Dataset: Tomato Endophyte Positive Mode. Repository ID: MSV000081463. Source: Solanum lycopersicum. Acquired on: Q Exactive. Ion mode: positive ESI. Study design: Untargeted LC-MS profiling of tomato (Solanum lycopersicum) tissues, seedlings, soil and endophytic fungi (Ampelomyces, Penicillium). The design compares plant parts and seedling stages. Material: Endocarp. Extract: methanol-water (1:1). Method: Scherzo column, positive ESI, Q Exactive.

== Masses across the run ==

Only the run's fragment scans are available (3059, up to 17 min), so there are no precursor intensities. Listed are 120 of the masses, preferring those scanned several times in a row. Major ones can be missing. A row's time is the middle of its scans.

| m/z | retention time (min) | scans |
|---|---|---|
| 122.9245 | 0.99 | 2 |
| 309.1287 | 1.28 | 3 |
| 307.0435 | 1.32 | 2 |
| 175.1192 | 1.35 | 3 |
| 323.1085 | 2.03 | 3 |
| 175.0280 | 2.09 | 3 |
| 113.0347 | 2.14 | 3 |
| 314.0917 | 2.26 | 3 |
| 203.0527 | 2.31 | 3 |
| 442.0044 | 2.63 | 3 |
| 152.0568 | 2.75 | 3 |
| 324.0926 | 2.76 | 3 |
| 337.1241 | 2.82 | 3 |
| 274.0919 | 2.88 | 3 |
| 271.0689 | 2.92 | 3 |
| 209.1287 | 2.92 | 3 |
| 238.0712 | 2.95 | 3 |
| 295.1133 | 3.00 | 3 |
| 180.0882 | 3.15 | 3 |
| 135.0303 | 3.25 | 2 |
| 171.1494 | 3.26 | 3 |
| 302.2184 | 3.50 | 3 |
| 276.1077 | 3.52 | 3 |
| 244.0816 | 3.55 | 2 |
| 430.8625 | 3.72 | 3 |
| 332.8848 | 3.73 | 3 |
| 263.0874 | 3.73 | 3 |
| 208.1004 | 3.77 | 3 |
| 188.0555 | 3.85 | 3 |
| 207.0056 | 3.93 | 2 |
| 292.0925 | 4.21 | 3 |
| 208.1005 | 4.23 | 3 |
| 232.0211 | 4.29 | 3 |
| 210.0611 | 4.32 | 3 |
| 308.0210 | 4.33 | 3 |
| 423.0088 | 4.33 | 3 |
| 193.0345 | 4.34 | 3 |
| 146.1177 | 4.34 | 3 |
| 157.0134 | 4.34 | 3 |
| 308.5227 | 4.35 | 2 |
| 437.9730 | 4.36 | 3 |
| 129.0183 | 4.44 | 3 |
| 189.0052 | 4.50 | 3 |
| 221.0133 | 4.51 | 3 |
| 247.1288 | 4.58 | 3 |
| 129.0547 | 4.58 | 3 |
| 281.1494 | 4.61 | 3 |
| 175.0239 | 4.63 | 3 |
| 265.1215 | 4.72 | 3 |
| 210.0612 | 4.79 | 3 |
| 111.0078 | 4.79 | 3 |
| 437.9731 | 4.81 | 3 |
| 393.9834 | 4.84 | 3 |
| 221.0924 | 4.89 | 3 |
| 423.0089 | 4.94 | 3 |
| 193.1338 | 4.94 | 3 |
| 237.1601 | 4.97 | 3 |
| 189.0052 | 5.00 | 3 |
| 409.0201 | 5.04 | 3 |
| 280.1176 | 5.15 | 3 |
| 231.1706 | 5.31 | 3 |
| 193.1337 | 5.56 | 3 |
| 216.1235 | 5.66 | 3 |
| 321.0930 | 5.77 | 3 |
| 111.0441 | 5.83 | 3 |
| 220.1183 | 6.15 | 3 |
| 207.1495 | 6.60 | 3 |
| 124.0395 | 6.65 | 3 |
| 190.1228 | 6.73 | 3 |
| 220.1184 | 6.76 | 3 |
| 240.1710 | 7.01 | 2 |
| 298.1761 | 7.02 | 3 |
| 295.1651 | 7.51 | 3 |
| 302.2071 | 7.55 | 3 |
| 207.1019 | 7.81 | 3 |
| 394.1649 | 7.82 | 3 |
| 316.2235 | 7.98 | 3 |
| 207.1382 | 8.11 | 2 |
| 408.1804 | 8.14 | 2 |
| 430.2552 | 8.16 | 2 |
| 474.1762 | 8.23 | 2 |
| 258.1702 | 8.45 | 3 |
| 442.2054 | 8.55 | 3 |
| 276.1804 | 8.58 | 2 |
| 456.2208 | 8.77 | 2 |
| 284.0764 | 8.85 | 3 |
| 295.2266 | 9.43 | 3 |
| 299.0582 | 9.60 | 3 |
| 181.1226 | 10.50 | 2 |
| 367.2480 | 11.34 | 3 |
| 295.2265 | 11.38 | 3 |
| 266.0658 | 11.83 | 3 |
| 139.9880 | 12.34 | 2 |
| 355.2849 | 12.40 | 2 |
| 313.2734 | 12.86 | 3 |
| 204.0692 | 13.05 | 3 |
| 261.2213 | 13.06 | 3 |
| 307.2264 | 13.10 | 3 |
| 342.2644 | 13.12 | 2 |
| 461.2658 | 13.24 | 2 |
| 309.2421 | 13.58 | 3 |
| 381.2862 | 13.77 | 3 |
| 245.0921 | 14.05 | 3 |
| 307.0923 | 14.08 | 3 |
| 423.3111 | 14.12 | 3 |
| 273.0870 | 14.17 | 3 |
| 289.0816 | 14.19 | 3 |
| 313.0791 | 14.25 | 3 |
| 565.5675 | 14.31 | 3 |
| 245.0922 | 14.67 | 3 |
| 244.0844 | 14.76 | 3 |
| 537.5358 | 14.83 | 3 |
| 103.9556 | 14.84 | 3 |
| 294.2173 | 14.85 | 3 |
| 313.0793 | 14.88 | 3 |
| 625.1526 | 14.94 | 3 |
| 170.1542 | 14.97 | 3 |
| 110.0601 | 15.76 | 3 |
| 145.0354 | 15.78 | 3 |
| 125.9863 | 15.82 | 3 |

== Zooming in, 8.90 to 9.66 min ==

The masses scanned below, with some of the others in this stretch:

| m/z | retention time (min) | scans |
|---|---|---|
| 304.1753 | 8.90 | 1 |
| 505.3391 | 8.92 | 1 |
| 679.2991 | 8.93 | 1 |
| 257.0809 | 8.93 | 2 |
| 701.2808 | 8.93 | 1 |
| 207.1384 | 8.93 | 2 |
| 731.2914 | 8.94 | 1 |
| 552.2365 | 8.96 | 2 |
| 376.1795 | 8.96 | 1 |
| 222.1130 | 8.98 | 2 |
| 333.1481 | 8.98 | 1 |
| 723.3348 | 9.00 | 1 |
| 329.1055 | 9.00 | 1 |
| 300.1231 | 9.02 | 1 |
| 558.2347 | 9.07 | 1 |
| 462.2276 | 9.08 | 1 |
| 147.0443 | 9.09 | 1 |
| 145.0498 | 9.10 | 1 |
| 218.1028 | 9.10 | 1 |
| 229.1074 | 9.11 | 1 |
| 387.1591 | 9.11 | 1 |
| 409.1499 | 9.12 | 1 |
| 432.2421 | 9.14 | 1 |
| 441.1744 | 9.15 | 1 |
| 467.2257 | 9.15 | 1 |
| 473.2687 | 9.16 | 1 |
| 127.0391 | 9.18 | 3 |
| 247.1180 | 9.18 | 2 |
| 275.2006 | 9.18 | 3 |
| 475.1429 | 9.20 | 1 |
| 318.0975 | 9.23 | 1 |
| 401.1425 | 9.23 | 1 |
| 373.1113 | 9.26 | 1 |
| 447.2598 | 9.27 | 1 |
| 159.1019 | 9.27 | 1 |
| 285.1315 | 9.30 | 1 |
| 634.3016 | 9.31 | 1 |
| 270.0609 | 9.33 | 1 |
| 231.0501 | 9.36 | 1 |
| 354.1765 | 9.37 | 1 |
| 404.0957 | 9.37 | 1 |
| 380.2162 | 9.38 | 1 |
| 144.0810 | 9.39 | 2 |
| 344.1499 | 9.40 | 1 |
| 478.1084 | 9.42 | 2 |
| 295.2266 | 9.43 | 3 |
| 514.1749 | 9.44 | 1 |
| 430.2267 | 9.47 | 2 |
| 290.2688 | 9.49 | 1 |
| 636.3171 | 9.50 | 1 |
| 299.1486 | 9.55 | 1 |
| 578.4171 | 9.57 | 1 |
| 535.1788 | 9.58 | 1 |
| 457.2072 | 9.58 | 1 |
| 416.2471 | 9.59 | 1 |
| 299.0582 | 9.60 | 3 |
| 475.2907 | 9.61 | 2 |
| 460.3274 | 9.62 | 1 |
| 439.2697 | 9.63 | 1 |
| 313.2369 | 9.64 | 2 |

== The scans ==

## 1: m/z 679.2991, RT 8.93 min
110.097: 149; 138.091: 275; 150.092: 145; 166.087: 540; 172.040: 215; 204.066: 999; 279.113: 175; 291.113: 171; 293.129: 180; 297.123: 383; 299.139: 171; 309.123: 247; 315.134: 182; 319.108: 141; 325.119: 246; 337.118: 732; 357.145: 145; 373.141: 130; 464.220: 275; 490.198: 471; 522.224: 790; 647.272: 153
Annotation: Tentatively Hv-NCC-1, COC(=O)C1C(=O)c2c([nH]c(Cc3[nH]c(C=O)c(C)c3CCO)c2C)C1c1[nH]c(CC2NC(=O)C(C(O)CO)=C2C)c(C)c1CCC(=O)O (C35H42N4O10, [M+H]+).
Chance of each structure for C35H42N4O10 [M+H]+: Hv-NCC-1, COC(=O)C1C(=O)c2c([nH]c(Cc3[nH]c(C=O)c(C)c3CCO)c2C)C1c1[nH]c(CC2NC(=O)C(C(O)CO)=C2C)c(C)c1CCC(=O)O 0.58 | something else 0.42
Assigned peaks: 647.272 C34H39N4O9+ loss of CH4O | 522.224 C28H32N3O7+ | 490.198 C27H28N3O6+ | 373.141 C19H21N2O6+ | 357.145 C19H21N2O5+ | 337.118 C19H17N2O4+ | 325.119 C18H17N2O4+ | 319.108 C19H15N2O3+ | 315.134 C17H19N2O4+ | 309.123 C18H17N2O3+ | 299.139 C17H19N2O3+ | 297.123 C17H17N2O3+ | 293.129 C18H17N2O2+ | 291.113 C18H15N2O2+ | 279.113 C17H15N2O2+ | 204.066 C11H10NO3+ | 172.040 C10H6NO2+ | 166.087 C9H12NO2+ | 150.092 C9H12NO+ | 138.091 C8H12NO+ | 110.097 C7H12N+

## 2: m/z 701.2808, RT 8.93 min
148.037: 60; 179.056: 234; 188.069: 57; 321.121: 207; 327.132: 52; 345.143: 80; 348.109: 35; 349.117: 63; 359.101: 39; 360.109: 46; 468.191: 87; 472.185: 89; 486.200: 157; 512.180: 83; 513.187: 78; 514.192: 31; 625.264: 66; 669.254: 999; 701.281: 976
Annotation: Comes out with scan 1, and the two masses fit one molecule, C35H42N4O10, as [M+H]+ there and [M+Na]+ here. So this ion is probably C35H42N4NaO10+.
Chance of each structure for C35H42N4O10 [M+Na]+: Hv-NCC-1, COC(=O)C1C(=O)c2c([nH]c(Cc3[nH]c(C=O)c(C)c3CCO)c2C)C1c1[nH]c(CC2NC(=O)C(C(O)CO)=C2C)c(C)c1CCC(=O)O 0.40 | something else 0.60
Assigned peaks: 701.281 precursor | 669.254 C34H38N4NaO9+ loss of CH4O | 625.264 C33H38N4NaO7+ loss of C2H4O3 | 486.200 C26H29N3NaO5+ | 472.185 C25H27N3NaO5+ | 360.109 C18H18NO7+ | 349.117 C18H18N2NaO4+ | 345.143 C16H22N2NaO5+ | 327.132 C16H20N2NaO4+ | 188.069 C9H11NNaO2+ | 179.056 C6H11O6+ | 148.037 C6H7NNaO2+

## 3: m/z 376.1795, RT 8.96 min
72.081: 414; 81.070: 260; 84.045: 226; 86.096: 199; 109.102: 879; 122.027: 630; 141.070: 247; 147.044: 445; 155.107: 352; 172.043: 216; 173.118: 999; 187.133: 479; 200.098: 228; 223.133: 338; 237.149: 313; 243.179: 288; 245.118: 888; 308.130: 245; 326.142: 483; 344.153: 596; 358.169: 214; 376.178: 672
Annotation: Ion formula C17H30NO6S+; adduct and structure open.
Assigned peaks: 376.178 precursor | 358.169 C17H28NO5S+ loss of H2O | 344.153 C16H26NO5S+ loss of CH4O | 326.142 C16H24NO4S+ | 245.118 C15H17O3+ | 243.179 C14H27OS+ | 237.149 C14H21O3+ | 223.133 C13H19O3+ | 187.133 C10H19O3+ | 173.118 C9H17O3+ | 172.043 C7H10NO2S+ | 155.107 C9H15O2+ | 147.044 C9H7O2+ | 141.070 C11H9+ | 122.027 C3H8NO2S+ | 109.102 C8H13+ | 86.096 C5H12N+ | 84.045 C4H6NO+ | 81.070 C6H9+ | 72.081 C4H10N+

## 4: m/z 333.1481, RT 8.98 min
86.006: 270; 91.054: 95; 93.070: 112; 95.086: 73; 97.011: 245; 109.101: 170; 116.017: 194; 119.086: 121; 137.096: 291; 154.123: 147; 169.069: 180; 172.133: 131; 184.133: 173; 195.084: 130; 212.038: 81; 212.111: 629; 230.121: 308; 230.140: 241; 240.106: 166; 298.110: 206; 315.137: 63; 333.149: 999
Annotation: Likely formula C14H24N2O5S ([M+H]+, ion C14H25N2O5S+). Likely class: Carboxylic acids and derivatives.
Chance of each structure for C14H24N2O5S [M+H]+: O=C(O)CCCCCCCC1NC(C(=O)NCC(=O)O)CS1 (in silico) 0.17 | something else 0.83
Assigned peaks: 333.149 precursor | 315.137 C14H23N2O4S+ loss of H2O | 298.110 C14H20NO4S+ loss of H2O + NH3 | 240.106 C12H18NO2S+ loss of C2H7NO3 | 230.140 C11H20NO4+ | 230.121 C11H20NO2S+ | 212.111 C11H18NOS+ | 195.084 C11H15OS+ | 184.133 C10H18NO2+ | 172.133 C9H18NO2+ | 169.069 C9H13OS+ | 154.123 C9H16NO+ | 137.096 C9H13O+ | 119.086 C9H11+ | 116.017 C4H6NOS+ | 109.101 C8H13+ | 97.011 C5H5S+ | 95.086 C7H11+ | 93.070 C7H9+ | 91.054 C7H7+ | 86.006 C3H4NS+

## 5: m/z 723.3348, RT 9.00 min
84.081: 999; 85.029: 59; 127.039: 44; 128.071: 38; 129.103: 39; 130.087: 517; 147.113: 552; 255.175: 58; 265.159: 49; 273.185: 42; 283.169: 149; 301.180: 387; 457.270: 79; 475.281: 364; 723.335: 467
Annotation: Candidate ion formulas, none certain: C35H51N2O14+ 0.66. The first would be C35H50N2O14 as [M+H]+. Assuming C35H51N2O14+: fragment formulas: 475.281 C26H39N2O6+, 457.270 C26H37N2O5+, 301.180 C19H25O3+, 283.169 C19H23O2+, 273.185 C18H25O2+, 265.159 C19H21O+, 255.175 C18H23O+, 147.113 C6H15N2O2+, 130.087 C6H12NO2+, 127.039 C6H7O3+, 85.029 C4H5O2+, 84.081 C5H10N+.

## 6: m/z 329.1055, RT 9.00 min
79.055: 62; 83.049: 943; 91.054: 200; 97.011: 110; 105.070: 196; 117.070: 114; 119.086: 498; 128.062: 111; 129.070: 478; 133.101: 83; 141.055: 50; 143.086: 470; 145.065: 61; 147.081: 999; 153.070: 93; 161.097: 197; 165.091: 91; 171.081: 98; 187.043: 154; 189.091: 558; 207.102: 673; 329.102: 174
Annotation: Likely formula C15H20O6S ([M+H]+, ion C15H21O6S+).
Assigned peaks: 329.102 precursor | 207.102 C12H15O3+ | 189.091 C12H13O2+ | 187.043 C8H11O3S+ | 171.081 C12H11O+ | 165.091 C10H13O2+ | 161.097 C11H13O+ | 153.070 C12H9+ | 147.081 C10H11O+ | 145.065 C10H9O+ | 143.086 C11H11+ | 141.055 C7H9O3+ | 133.101 C10H13+ | 129.070 C10H9+ | 128.062 C10H8+• | 119.086 C9H11+ | 117.070 C9H9+ | 105.070 C8H9+ | 97.011 C5H5S+ | 91.054 C7H7+ | 83.049 C5H7O+ | 79.055 C6H7+

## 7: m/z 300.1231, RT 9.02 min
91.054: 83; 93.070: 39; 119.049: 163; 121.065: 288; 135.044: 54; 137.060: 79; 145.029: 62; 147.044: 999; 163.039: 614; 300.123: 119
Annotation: Ion formula C17H18NO4+; adduct and structure open. Likely class: Cinnamic acids and derivatives.
Assigned peaks: 300.123 precursor | 163.039 C9H7O3+ | 147.044 C9H7O2+ | 145.029 C9H5O2+ | 137.060 C8H9O2+ | 135.044 C8H7O2+ | 121.065 C8H9O+ | 119.049 C8H7O+ | 91.054 C7H7+

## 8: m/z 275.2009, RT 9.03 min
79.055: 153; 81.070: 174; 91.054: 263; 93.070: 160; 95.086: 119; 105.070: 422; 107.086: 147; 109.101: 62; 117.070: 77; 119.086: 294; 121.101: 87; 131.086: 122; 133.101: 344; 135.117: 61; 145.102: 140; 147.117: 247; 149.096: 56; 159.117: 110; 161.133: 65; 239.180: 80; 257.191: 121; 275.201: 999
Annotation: Ion formula C18H27O2+; adduct and structure open.
Assigned peaks: 275.201 precursor | 257.191 C18H25O+ loss of H2O | 239.180 C18H23+ loss of 2 H2O | 161.133 C12H17+ | 159.117 C12H15+ | 149.096 C10H13O+ | 147.117 C11H15+ | 145.102 C11H13+ | 135.117 C10H15+ | 133.101 C10H13+ | 131.086 C10H11+ | 121.101 C9H13+ | 119.086 C9H11+ | 117.070 C9H9+ | 109.101 C8H13+ | 107.086 C8H11+ | 105.070 C8H9+ | 95.086 C7H11+ | 93.070 C7H9+ | 91.054 C7H7+ | 81.070 C6H9+ | 79.055 C6H7+

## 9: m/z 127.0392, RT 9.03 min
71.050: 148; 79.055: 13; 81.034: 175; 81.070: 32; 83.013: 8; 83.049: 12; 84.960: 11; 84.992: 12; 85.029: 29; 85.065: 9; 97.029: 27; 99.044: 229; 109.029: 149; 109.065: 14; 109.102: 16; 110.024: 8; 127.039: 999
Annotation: Ion formula C6H7O3+; adduct and structure open.
Assigned peaks: 127.039 precursor | 109.029 C6H5O2+ loss of H2O | 99.044 C5H7O2+ loss of CO | 97.029 C5H5O2+ loss of CH2O | 85.029 C4H5O2+ loss of C2H2O | 84.992 C3HO3+ loss of C3H6 | 83.049 C5H7O+ loss of CO2 | 81.034 C5H5O+ loss of CH2O2 | 71.050 C4H7O+ loss of C2O2

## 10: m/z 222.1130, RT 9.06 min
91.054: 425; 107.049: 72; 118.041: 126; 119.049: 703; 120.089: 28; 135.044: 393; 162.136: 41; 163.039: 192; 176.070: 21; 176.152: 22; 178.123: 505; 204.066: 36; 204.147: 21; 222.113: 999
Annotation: Ion formula C12H16NO3+; adduct and structure open.
Assigned peaks: 222.113 precursor | 178.123 C11H16NO+ loss of CO2 | 163.039 C9H7O3+ loss of C3H9N | 135.044 C8H7O2+ loss of C4H9NO | 119.049 C8H7O+ | 118.041 C8H6O+• | 107.049 C7H7O+ | 91.054 C7H7+

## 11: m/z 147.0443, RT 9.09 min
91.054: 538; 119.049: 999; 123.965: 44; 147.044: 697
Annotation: Ion formula C9H7O2+; adduct and structure open.
Assigned peaks: 147.044 precursor | 119.049 C8H7O+ loss of CO | 91.054 C7H7+ loss of C2O2

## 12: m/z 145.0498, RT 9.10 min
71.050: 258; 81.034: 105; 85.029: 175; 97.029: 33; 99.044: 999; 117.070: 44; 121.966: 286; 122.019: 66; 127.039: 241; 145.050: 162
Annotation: Ion formula C6H9O4+; adduct and structure open.
Assigned peaks: 145.050 precursor | 127.039 C6H7O3+ loss of H2O | 99.044 C5H7O2+ loss of CH2O2 | 85.029 C4H5O2+ loss of C2H4O2 | 81.034 C5H5O+ loss of CH2O2 + H2O | 71.050 C4H7O+ loss of C2H2O3

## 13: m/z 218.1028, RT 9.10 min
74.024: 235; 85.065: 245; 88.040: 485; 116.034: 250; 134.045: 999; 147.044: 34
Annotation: Likely formula C9H15NO5 ([M+H]+, ion C9H16NO5+).
Chance of each structure for C9H15NO5 [M+H]+: 2-(pentanoylamino)butanedioic acid, CCCCC(=O)NC(CC(=O)O)C(=O)O (in silico) 0.23 | something else 0.77
Assigned peaks: 134.045 C4H8NO4+ loss of C5H8O | 116.034 C4H6NO3+ | 88.040 C3H6NO2+ | 85.065 C5H9O+ | 74.024 C2H4NO2+

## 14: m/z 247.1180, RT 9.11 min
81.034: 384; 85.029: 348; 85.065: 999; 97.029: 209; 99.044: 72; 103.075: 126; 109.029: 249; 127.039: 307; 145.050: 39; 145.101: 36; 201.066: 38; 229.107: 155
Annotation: Ion formula C11H19O6+; adduct and structure open.
Assigned peaks: 229.107 C11H17O5+ loss of H2O | 127.039 C6H7O3+ | 109.029 C6H5O2+ | 103.075 C5H11O2+ | 99.044 C5H7O2+ | 97.029 C5H5O2+ | 85.065 C5H9O+ | 85.029 C4H5O2+ | 81.034 C5H5O+

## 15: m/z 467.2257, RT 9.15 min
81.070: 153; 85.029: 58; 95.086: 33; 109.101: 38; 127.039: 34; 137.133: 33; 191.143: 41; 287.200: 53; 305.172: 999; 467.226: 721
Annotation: Likely formula C22H36O9 ([M+Na]+, ion C22H36NaO9+).
Assigned peaks: 467.226 precursor | 305.172 C16H26NaO4+ | 287.200 C19H27O2+ | 191.143 C13H19O+ | 85.029 C4H5O2+ | 81.070 C6H9+

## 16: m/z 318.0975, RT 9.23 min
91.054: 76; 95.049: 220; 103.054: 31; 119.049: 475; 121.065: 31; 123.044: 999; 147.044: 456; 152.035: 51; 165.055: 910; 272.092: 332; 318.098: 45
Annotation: Likely formula C16H15NO6 ([M+H]+, ion C16H16NO6+). Likely class: Carboxylic acids and derivatives.
Assigned peaks: 318.098 precursor | 272.092 C15H14NO4+ loss of CH2O2 | 165.055 C9H9O3+ | 152.035 C7H6NO3+ | 147.044 C9H7O2+ | 123.044 C7H7O2+ | 119.049 C8H7O+ | 95.049 C6H7O+ | 91.054 C7H7+

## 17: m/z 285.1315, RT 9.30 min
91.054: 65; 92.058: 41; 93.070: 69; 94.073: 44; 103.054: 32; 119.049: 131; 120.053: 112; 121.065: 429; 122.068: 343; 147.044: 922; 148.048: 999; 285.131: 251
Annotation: Low-mass fragments fit 121.065 C8H9O+, 93.070 C7H9+, 91.054 C7H7+.

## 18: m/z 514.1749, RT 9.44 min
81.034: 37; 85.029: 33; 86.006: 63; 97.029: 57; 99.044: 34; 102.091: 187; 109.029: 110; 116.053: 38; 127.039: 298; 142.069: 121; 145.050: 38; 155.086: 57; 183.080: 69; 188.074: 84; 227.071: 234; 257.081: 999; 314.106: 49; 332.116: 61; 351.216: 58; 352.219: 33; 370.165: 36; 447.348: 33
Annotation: Low-mass fragments fit 155.086 C12H11+, 127.039 C6H7O3+, 109.029 C6H5O2+, 102.091 C5H12NO+, 97.029 C5H5O2+. Candidate ion formulas, none certain: C23H32NO10S+ 0.34.

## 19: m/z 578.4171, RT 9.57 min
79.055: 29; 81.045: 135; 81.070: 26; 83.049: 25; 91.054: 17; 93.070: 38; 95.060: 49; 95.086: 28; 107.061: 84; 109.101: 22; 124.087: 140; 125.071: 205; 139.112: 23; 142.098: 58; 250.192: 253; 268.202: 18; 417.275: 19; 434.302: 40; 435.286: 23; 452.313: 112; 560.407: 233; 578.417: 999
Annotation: Best ion formula, uncertain: C32H56N3O6+.
Assigned peaks: 578.417 precursor | 560.407 C32H54N3O5+ loss of H2O | 452.313 C24H42N3O5+ | 435.286 C24H39N2O5+ | 434.302 C24H40N3O4+ | 417.275 C24H37N2O4+ | 268.202 C14H26N3O2+ | 250.192 C14H24N3O+ | 142.098 C6H12N3O+ | 139.112 C9H15O+ | 125.071 C6H9N2O+ | 124.087 C6H10N3+ | 109.101 C8H13+ | 107.061 C6H7N2+ | 95.086 C7H11+ | 95.060 C5H7N2+ | 93.070 C7H9+ | 91.054 C7H7+ | 81.070 C6H9+ | 81.045 C4H5N2+ | 79.055 C6H7+

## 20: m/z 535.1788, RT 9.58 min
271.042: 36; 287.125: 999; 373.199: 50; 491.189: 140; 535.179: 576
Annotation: Likely formula C24H32O12 ([M+Na]+, ion C24H32NaO12+).
Assigned peaks: 535.179 precursor | 491.189 C23H32NaO10+ loss of CO2 | 373.199 C20H30NaO5+ | 287.125 C15H20NaO4+

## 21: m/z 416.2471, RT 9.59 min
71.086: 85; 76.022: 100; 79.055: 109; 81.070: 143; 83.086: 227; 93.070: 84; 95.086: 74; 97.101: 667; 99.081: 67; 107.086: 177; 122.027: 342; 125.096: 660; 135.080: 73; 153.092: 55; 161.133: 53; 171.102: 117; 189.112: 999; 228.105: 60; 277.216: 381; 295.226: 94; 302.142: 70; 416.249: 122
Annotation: Likely formula C21H37NO5S ([M+H]+, ion C21H38NO5S+).
Chance of each structure for C21H37NO5S [M+H]+: CCCCCC=CC(CC(=O)CCCCCCCC(=O)O)SCC(N)C(=O)O (in silico) 0.15 | something else 0.85
Assigned peaks: 416.249 precursor | 302.142 C14H24NO4S+ | 295.226 C18H31O3+ | 277.216 C18H29O2+ | 228.105 C11H18NO2S+ | 189.112 C9H17O4+ | 171.102 C9H15O3+ | 161.133 C12H17+ | 153.092 C9H13O2+ | 135.080 C9H11O+ | 125.096 C8H13O+ | 122.027 C3H8NO2S+ | 107.086 C8H11+ | 99.081 C6H11O+ | 97.101 C7H13+ | 95.086 C7H11+ | 93.070 C7H9+ | 83.086 C6H11+ | 81.070 C6H9+ | 79.055 C6H7+ | 76.022 C2H6NS+ | 71.086 C5H11+

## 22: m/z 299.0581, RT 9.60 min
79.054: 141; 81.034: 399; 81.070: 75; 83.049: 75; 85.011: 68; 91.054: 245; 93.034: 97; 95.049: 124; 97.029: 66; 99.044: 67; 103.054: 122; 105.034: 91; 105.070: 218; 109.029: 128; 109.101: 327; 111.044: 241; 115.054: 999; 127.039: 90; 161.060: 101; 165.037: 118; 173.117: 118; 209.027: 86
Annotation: Candidate ion formulas, none certain: C13H15O6S+ 0.77. The first would be C13H14O6S as [M+H]+. Assuming C13H15O6S+: fragments: 209.027 C10H9O3S+, 165.037 C9H9OS+, 161.060 C10H9O2+, 127.039 C6H7O3+, 115.054 C9H7+, 111.044 C6H7O2+, 109.029 C6H5O2+, 105.070 C8H9+, 105.034 C7H5O+, 103.054 C8H7+, 99.044 C5H7O2+, 97.029 C5H5O2+, 95.049 C6H7O+, 93.034 C6H5O+, 91.054 C7H7+, 85.011 C4H5S+, 83.049 C5H7O+, 81.070 C6H9+, 81.034 C5H5O+, 79.054 C6H7+.

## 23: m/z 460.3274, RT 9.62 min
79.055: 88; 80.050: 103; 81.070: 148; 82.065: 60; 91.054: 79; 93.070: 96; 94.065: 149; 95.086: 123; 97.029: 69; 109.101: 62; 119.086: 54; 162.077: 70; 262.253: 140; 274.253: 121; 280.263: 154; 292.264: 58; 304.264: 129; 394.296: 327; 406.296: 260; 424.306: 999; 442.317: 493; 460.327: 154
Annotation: Ion formula C24H46NO7+; adduct and structure open.
Assigned peaks: 460.327 precursor | 442.317 C24H44NO6+ loss of H2O | 424.306 C24H42NO5+ loss of 2 H2O | 406.296 C24H40NO4+ loss of 3 H2O | 394.296 C23H40NO4+ | 292.264 C19H34NO+ | 280.263 C18H34NO+ | 262.253 C18H32N+ | 162.077 C6H12NO4+ | 119.086 C9H11+ | 109.101 C8H13+ | 97.029 C5H5O2+ | 95.086 C7H11+ | 94.065 C6H8N+ | 93.070 C7H9+ | 91.054 C7H7+ | 82.065 C5H8N+ | 81.070 C6H9+ | 80.050 C5H6N+ | 79.055 C6H7+

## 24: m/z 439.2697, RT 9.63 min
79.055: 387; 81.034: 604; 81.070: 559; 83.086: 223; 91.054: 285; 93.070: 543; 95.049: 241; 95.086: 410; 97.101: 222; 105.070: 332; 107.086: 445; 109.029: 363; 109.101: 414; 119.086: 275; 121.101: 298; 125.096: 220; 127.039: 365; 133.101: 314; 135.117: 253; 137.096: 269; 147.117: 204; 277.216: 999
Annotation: Ion formula C24H39O7+; adduct and structure open.
Assigned peaks: 277.216 C18H29O2+ | 147.117 C11H15+ | 137.096 C9H13O+ | 135.117 C10H15+ | 133.101 C10H13+ | 127.039 C6H7O3+ | 125.096 C8H13O+ | 121.101 C9H13+ | 119.086 C9H11+ | 109.101 C8H13+ | 109.029 C6H5O2+ | 107.086 C8H11+ | 105.070 C8H9+ | 97.101 C7H13+ | 95.086 C7H11+ | 95.049 C6H7O+ | 93.070 C7H9+ | 91.054 C7H7+ | 83.086 C6H11+ | 81.070 C6H9+ | 81.034 C5H5O+ | 79.055 C6H7+

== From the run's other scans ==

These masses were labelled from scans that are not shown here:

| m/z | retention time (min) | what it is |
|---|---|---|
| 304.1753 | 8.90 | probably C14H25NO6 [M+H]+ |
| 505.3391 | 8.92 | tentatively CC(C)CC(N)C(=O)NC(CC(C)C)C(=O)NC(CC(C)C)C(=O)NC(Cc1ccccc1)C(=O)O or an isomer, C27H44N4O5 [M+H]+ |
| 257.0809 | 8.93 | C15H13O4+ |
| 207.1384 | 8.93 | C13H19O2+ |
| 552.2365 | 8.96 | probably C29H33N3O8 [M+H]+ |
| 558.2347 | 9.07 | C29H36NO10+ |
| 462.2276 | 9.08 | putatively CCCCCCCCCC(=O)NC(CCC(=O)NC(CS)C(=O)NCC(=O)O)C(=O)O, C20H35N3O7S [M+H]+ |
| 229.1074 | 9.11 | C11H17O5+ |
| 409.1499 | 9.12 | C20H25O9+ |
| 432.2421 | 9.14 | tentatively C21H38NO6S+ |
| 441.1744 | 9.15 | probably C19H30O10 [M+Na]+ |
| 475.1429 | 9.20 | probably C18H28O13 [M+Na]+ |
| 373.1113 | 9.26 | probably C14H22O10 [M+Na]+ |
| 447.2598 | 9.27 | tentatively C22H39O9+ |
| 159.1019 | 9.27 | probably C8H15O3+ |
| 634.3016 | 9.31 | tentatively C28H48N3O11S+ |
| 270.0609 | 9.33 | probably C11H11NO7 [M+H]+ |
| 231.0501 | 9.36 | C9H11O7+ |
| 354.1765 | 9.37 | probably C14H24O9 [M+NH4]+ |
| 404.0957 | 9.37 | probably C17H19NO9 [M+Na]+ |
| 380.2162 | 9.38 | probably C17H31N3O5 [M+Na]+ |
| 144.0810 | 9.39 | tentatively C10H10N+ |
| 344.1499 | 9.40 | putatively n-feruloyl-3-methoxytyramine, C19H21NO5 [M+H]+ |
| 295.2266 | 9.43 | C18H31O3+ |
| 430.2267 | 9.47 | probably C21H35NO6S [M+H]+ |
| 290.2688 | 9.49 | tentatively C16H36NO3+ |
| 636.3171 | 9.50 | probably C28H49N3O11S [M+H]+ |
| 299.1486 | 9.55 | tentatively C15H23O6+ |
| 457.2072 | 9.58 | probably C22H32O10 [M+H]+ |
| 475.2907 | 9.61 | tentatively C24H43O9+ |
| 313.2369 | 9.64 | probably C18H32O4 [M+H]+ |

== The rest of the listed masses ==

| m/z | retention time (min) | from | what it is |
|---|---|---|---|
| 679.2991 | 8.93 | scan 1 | tentatively Hv-NCC-1, C35H42N4O10 [M+H]+ |
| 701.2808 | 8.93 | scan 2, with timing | probably [M+Na]+ of the molecule that gives 679.2991 (tentatively Hv-NCC-1) |
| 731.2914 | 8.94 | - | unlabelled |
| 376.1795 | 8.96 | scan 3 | C17H30NO6S+ |
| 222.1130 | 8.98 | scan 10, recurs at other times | C12H16NO3+ (perhaps background, or a peak's tail) |
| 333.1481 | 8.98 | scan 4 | probably C14H24N2O5S [M+H]+ |
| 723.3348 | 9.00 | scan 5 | unlabelled |
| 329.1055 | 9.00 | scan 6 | probably C15H20O6S [M+H]+ |
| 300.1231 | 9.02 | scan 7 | C17H18NO4+ |
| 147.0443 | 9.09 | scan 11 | C9H7O2+ |
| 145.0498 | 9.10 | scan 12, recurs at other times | C6H9O4+ (perhaps background, or a peak's tail) |
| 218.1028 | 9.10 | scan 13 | probably C9H15NO5 [M+H]+ |
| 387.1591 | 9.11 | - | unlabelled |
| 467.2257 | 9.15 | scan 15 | probably C22H36O9 [M+Na]+ |
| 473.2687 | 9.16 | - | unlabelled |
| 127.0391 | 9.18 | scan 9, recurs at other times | C6H7O3+ (perhaps background, or a peak's tail) |
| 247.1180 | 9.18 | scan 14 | C11H19O6+ |
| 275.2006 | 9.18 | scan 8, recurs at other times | C18H27O2+ (perhaps background, or a peak's tail) |
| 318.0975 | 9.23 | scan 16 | probably C16H15NO6 [M+H]+ |
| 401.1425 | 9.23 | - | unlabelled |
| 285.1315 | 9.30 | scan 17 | unlabelled |
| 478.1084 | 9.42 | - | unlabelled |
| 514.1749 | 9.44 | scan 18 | unlabelled |
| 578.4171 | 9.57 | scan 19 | tentatively C32H56N3O6+ |
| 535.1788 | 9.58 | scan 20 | probably C24H32O12 [M+Na]+ |
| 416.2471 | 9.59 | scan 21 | probably C21H37NO5S [M+H]+ |
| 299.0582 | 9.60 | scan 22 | unlabelled |
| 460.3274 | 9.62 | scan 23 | C24H46NO7+ |
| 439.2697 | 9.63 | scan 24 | C24H39O7+ |

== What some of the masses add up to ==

- At 8.93 min, 2 masses probably come from one molecule, tentatively Hv-NCC-1 (C35H42N4O10): 679.2991 [M+H]+ and 701.2808 [M+Na]+.